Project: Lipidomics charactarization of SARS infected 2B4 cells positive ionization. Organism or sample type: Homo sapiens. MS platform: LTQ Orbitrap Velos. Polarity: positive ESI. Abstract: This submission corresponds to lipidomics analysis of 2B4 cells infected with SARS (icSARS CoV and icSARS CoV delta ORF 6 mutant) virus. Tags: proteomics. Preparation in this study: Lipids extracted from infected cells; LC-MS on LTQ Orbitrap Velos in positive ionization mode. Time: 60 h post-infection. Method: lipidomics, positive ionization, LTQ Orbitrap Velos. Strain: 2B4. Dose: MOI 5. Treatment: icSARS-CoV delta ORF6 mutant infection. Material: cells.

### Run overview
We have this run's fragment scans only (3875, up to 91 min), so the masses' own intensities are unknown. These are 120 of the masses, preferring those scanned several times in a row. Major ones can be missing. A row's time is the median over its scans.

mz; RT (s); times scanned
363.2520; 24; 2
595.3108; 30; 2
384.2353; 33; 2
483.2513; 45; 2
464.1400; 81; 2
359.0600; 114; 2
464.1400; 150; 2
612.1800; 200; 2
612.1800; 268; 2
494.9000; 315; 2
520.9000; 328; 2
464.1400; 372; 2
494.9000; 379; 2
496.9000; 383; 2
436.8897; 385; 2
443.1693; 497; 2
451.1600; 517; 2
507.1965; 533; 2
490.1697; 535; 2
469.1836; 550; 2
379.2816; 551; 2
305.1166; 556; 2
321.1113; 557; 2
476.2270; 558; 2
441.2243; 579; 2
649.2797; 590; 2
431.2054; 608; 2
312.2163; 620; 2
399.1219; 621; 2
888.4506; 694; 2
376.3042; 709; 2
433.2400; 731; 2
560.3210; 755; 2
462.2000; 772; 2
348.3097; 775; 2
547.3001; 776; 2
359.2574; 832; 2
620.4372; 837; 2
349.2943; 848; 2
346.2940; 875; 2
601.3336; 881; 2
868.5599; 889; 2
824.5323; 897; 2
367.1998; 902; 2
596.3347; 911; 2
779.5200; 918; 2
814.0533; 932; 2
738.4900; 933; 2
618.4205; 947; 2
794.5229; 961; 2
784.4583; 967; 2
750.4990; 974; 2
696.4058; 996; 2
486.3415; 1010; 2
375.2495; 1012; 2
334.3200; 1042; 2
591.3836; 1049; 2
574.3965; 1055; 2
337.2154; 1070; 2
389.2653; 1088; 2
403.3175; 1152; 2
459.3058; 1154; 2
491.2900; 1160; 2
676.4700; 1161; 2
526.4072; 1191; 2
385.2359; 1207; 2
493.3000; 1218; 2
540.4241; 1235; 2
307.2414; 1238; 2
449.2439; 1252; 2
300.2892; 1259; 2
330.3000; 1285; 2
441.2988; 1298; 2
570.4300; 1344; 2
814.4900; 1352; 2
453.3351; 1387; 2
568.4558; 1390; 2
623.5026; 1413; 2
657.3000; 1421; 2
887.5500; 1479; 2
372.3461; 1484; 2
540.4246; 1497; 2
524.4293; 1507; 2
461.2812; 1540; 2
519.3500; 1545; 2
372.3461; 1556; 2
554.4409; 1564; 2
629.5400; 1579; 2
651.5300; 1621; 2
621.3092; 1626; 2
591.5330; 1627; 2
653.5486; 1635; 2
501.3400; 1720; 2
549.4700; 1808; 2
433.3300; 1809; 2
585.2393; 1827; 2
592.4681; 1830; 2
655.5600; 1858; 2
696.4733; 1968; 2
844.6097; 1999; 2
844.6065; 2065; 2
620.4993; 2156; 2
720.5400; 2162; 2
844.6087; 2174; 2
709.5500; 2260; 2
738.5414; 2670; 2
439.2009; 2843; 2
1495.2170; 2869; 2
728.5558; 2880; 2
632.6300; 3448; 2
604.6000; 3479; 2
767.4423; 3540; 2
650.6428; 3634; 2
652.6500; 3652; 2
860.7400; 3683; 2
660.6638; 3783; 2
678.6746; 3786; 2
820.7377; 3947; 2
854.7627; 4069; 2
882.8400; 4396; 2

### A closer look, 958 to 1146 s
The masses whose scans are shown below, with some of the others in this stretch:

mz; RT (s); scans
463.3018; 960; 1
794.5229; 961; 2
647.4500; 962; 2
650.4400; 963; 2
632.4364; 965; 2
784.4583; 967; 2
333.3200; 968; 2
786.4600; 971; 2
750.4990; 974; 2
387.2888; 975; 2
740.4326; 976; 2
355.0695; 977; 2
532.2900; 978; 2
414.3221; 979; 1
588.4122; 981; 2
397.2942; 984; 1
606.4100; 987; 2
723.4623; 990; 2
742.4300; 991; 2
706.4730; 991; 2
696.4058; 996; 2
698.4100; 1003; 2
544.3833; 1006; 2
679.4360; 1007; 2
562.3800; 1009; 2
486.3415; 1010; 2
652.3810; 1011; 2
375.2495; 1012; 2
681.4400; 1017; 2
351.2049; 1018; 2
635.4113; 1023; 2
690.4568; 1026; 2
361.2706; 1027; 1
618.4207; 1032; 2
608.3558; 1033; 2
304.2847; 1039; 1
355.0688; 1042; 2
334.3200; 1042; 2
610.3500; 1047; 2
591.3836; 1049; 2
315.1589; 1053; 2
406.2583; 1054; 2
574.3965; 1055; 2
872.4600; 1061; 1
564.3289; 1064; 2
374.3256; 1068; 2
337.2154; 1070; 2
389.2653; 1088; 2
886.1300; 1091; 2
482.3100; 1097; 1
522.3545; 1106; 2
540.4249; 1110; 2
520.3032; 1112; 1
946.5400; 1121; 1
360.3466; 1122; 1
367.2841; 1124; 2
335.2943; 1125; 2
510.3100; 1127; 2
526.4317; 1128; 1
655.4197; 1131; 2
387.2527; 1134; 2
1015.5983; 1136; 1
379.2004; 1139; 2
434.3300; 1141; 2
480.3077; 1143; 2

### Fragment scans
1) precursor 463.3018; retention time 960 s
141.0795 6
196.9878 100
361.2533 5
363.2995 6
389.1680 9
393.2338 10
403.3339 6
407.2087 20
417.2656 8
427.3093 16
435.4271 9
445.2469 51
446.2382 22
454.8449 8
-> Best ion formula, uncertain: C25H44NaO6+. Another ion of the same compound would help confirm this.

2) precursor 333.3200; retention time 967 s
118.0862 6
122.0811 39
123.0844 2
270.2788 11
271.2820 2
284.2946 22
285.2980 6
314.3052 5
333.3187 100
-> Low-mass fragments fit 122.0811 C4H12NO3+, 118.0862 C5H12NO2+.

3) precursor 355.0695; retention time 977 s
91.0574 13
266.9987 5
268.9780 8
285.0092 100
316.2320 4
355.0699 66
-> Likely siloxane background ion. Estimated probability 0.95.

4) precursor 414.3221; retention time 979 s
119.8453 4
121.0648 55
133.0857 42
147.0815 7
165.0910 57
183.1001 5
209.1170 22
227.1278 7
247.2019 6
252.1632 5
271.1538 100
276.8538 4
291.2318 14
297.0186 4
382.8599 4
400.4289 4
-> Likely formula C23H40O5 ([M+NH4]+, ion C23H44NO5+). Estimated probability 0.96.
Peaks:
121.0648 = C8H9O+
165.0910 = C10H13O2+
209.1170 = C12H17O3+
227.1278 = C12H19O4+ loss of C11H25NO
271.1538 = C14H23O5+ loss of C9H21N

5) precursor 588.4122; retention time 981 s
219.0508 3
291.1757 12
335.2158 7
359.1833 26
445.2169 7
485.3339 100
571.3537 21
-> Best ion formula, uncertain: C31H58NO9+. This scan alone may not settle the call. Estimated probability 0.76.
Peaks:
291.1757 = C21H23O+
485.3339 = C26H47NO7+•

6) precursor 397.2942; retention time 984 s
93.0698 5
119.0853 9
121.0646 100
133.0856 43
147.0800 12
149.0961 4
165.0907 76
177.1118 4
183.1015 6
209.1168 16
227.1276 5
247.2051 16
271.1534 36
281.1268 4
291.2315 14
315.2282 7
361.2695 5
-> [M+H]+ of C23H40O5; a weak lead is nonoxynol 4, CCCCCCCCCc1ccc(OCCOCCOCCOCCO)cc1 or something close to it. Estimated probability 0.50.
Possible structures for C23H40O5 [M+H]+ (probability):
nonoxynol 4, CCCCCCCCCc1ccc(OCCOCCOCCOCCO)cc1: 0.08
CCCCCCC(C)(C)c1ccc(OCCOCCOCCOCCO)cc1: 0.06
not listed: 0.86
Peaks:
93.0698 = C7H9+
119.0853 = C9H11+
121.0646 = C8H9O+
147.0800 = C10H11O+
165.0907 = C10H13O2+
183.1015 = C10H15O3+
209.1168 = C12H17O3+ loss of C11H24O2
227.1276 = C12H19O4+ loss of C11H22O
247.2051 = C17H27O+ loss of C6H14O4
271.1534 = C14H23O5+ loss of C9H18
291.2315 = C19H31O2+ loss of C4H10O3

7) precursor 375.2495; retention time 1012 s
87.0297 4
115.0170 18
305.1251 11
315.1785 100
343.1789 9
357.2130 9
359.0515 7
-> Best ion formula, uncertain: C21H36NaO4+. Another ion of the same compound would help confirm this. Some main peaks are unassigned, so the spectrum may be mixed.

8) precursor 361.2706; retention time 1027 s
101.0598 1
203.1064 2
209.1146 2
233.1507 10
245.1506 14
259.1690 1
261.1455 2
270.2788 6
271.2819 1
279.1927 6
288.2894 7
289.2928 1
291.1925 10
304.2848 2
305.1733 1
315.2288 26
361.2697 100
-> Mass differences fit C2H6O to 315.2288. Candidate ion formulas, none certain: C21H38NaO3+, score 0.10.

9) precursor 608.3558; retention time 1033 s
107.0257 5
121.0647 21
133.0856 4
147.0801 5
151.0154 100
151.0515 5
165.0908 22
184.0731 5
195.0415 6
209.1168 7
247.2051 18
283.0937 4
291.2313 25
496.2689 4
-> Candidate ion formulas, none certain: C29H55NO10P+, score 0.27.

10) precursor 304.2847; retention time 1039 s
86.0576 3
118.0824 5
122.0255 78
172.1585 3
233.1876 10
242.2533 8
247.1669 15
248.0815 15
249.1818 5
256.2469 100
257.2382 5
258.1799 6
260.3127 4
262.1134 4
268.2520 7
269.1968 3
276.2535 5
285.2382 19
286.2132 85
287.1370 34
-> Best ion formula, uncertain: C17H38NO3+. This scan alone may not settle the call. Some main peaks are unassigned, so the spectrum may be mixed.

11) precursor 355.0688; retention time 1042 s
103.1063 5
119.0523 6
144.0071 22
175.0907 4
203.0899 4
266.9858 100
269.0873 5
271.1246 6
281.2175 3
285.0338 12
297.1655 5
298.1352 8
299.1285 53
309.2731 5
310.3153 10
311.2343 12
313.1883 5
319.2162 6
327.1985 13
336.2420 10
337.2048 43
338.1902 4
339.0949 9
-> Likely siloxane background ion. This scan alone may not settle the call. Estimated probability 0.93.

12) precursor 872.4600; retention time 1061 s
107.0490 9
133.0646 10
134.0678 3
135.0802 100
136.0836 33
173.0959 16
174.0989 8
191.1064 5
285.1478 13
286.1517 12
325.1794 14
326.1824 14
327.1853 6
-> Best ion formula, uncertain: C54H64NO9+. The selected precursor is its M+2 isotope peak. Estimated probability 0.61.

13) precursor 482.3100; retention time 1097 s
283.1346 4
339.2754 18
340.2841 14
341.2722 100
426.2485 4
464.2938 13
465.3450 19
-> Candidate ion formulas, none certain: C26H44NO7+, score 0.37.

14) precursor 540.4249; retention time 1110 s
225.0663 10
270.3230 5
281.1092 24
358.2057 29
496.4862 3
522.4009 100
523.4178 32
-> The ion is C31H58NO6+. This scan alone may not settle the call. Some main peaks are unassigned, so the spectrum may be mixed.

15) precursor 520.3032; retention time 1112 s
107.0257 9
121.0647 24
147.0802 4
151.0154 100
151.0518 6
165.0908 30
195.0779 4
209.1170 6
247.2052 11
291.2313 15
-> Candidate ion formulas, none certain: C25H47NO8P+, score 0.26.

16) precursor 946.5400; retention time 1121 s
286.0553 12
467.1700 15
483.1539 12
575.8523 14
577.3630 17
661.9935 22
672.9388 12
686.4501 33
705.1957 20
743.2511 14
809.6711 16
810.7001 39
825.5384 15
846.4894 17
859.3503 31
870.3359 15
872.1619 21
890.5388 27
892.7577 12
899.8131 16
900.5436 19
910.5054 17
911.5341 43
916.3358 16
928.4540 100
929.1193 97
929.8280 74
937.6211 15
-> Best ion formula, uncertain: C47H80NO18+. This scan alone may not settle the call. Some main peaks are unassigned, so the spectrum may be mixed.

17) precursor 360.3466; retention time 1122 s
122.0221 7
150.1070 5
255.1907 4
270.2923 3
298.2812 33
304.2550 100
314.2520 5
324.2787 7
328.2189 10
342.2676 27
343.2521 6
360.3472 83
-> Best ion formula, uncertain: C21H46NO3+. This scan alone may not settle the call. Some main peaks are unassigned, so the spectrum may be mixed.

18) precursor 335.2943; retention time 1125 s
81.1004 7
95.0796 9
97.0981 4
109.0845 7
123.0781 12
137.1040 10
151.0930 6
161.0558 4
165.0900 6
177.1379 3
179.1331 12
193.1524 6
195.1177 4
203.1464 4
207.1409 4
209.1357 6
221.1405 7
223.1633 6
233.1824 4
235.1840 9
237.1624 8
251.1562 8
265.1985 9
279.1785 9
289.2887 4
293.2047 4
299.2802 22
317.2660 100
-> The ion is C22H39O2+. This scan alone may not settle the call. Some main peaks are unassigned, so the spectrum may be mixed.

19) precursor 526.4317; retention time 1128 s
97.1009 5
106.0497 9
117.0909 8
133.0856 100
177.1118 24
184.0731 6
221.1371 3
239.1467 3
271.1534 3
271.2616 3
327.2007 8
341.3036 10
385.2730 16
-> Likely formula C27H56O8 ([M+NH4]+, ion C27H60NO8+). This scan alone may not settle the call. Estimated probability 0.80.
Possible structures for C27H56O8 [M+NH4]+ (probability):
CCCCCCCCCCCCCOCCOCCOCCOCCOCCOCCOCCO: 0.17
CC(C)CCCCCCCCCCOCCOCCOCCOCCOCCOCCOCCO: 0.10
not listed: 0.73
Peaks:
97.1009 = C7H13+
117.0909 = C6H13O2+
327.2007 = C14H31O8+ loss of C13H29N

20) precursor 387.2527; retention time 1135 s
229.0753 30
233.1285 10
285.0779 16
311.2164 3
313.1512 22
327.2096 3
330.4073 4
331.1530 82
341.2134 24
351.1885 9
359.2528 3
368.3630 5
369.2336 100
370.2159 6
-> Best ion formula, uncertain: C24H35O4+. This scan alone may not settle the call. Some main peaks are unassigned, so the spectrum may be mixed.

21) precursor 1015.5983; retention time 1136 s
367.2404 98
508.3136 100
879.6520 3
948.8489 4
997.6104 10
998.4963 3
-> Tentatively the lipid PE 19:1 (C24H46NO8P, [2M+H]+). Another ion of the same compound would help confirm this. Estimated probability 0.67.

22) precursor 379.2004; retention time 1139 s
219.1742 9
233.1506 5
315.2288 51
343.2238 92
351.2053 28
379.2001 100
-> Best ion formula, uncertain: C20H33ClNaO3+. Estimated probability 0.57.
Peaks:
219.1742 = C15H23O+ loss of C5H10ClNaO2
233.1506 = C13H22NaO2+ loss of C7H11ClO
315.2288 = C19H32NaO2+ loss of CHClO
343.2238 = C20H32NaO3+ loss of HCl
351.2053 = C19H33ClNaO2+ loss of CO
379.2001 = C20H33ClNaO3+ precursor

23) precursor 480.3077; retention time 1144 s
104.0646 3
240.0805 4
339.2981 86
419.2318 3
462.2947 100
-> Tentatively the lipid LPE 18:1 (C23H46NO7P, [M+H]+). This scan alone may not settle the call. Estimated probability 0.67.
Peaks:
462.2947 = C23H45NO6P+ loss of H2O

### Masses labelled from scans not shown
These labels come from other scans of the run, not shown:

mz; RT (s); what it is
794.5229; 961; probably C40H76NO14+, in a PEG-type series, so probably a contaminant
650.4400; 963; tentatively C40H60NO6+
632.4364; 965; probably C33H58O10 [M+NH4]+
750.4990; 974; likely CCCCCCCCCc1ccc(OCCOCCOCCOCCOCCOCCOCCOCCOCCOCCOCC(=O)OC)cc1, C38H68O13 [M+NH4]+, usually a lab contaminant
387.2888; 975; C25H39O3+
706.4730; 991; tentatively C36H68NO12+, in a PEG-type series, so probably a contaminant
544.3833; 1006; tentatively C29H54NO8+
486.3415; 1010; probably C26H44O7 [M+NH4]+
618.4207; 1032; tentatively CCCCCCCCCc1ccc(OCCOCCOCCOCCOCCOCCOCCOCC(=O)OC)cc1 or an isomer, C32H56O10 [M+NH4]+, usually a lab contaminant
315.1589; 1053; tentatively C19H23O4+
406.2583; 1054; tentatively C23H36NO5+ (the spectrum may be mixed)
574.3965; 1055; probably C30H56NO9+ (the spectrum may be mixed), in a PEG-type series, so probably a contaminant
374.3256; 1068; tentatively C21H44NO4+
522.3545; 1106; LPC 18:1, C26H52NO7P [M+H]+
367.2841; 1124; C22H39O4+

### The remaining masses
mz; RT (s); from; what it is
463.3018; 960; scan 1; tentatively C25H44NaO6+
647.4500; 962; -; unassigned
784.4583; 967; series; likely an ethoxylated polymer, one of a series 44.026 Da apart in neutral mass
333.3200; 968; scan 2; unassigned
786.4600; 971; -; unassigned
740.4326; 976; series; likely an ethoxylated polymer, one of a series 44.026 Da apart in neutral mass
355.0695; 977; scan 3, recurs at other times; probably a siloxane background ion (perhaps background, or a peak's tail)
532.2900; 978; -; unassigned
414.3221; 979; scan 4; probably C23H40O5 [M+NH4]+
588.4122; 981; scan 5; tentatively C31H58NO9+
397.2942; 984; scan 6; tentatively nonoxynol 4 or an isomer, C23H40O5 [M+H]+, usually a lab contaminant
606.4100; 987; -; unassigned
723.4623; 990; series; likely an ethoxylated polymer, one of a series 44.026 Da apart in neutral mass
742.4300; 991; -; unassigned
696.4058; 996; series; likely an ethoxylated polymer, one of a series 44.026 Da apart in neutral mass
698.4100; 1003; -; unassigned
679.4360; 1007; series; likely an ethoxylated polymer, one of a series 44.026 Da apart in neutral mass
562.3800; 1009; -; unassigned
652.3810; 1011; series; likely an ethoxylated polymer, one of a series 44.026 Da apart in neutral mass
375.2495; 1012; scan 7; tentatively C21H36NaO4+ (the spectrum may be mixed)
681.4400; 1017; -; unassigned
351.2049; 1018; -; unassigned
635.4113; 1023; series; likely an ethoxylated polymer, one of a series 44.026 Da apart in neutral mass
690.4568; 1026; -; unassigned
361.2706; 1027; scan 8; unassigned
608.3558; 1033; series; likely an ethoxylated polymer, one of a series 44.026 Da apart in neutral mass
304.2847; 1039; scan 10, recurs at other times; tentatively C17H38NO3+ (the spectrum may be mixed) (perhaps background, or a peak's tail)
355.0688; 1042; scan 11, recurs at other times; probably a siloxane background ion (perhaps background, or a peak's tail)
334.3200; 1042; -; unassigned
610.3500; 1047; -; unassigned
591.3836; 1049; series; likely an ethoxylated polymer, one of a series 44.026 Da apart in neutral mass
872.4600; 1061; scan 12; perhaps an isotope peak of C54H64NO9+
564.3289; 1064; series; likely an ethoxylated polymer, one of a series 44.026 Da apart in neutral mass
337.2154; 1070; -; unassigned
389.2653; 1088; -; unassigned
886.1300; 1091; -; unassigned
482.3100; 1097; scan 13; unassigned
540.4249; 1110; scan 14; probably C31H58NO6+ (the spectrum may be mixed)
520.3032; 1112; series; likely an ethoxylated polymer, one of a series 44.026 Da apart in neutral mass
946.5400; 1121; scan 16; tentatively C47H80NO18+ (the spectrum may be mixed)
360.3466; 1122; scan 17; tentatively C21H46NO3+ (the spectrum may be mixed)
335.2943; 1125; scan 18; probably C22H39O2+ (the spectrum may be mixed)
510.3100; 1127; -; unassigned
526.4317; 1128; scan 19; probably C27H56O8 [M+NH4]+
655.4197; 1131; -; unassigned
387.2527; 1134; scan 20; tentatively C24H35O4+ (the spectrum may be mixed)
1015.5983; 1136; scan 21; tentatively PE 19:1, C24H46NO8P [2M+H]+
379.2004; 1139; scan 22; tentatively C20H33ClNaO3+
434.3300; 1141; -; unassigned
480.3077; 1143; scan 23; tentatively LPE 18:1, C23H46NO7P [M+H]+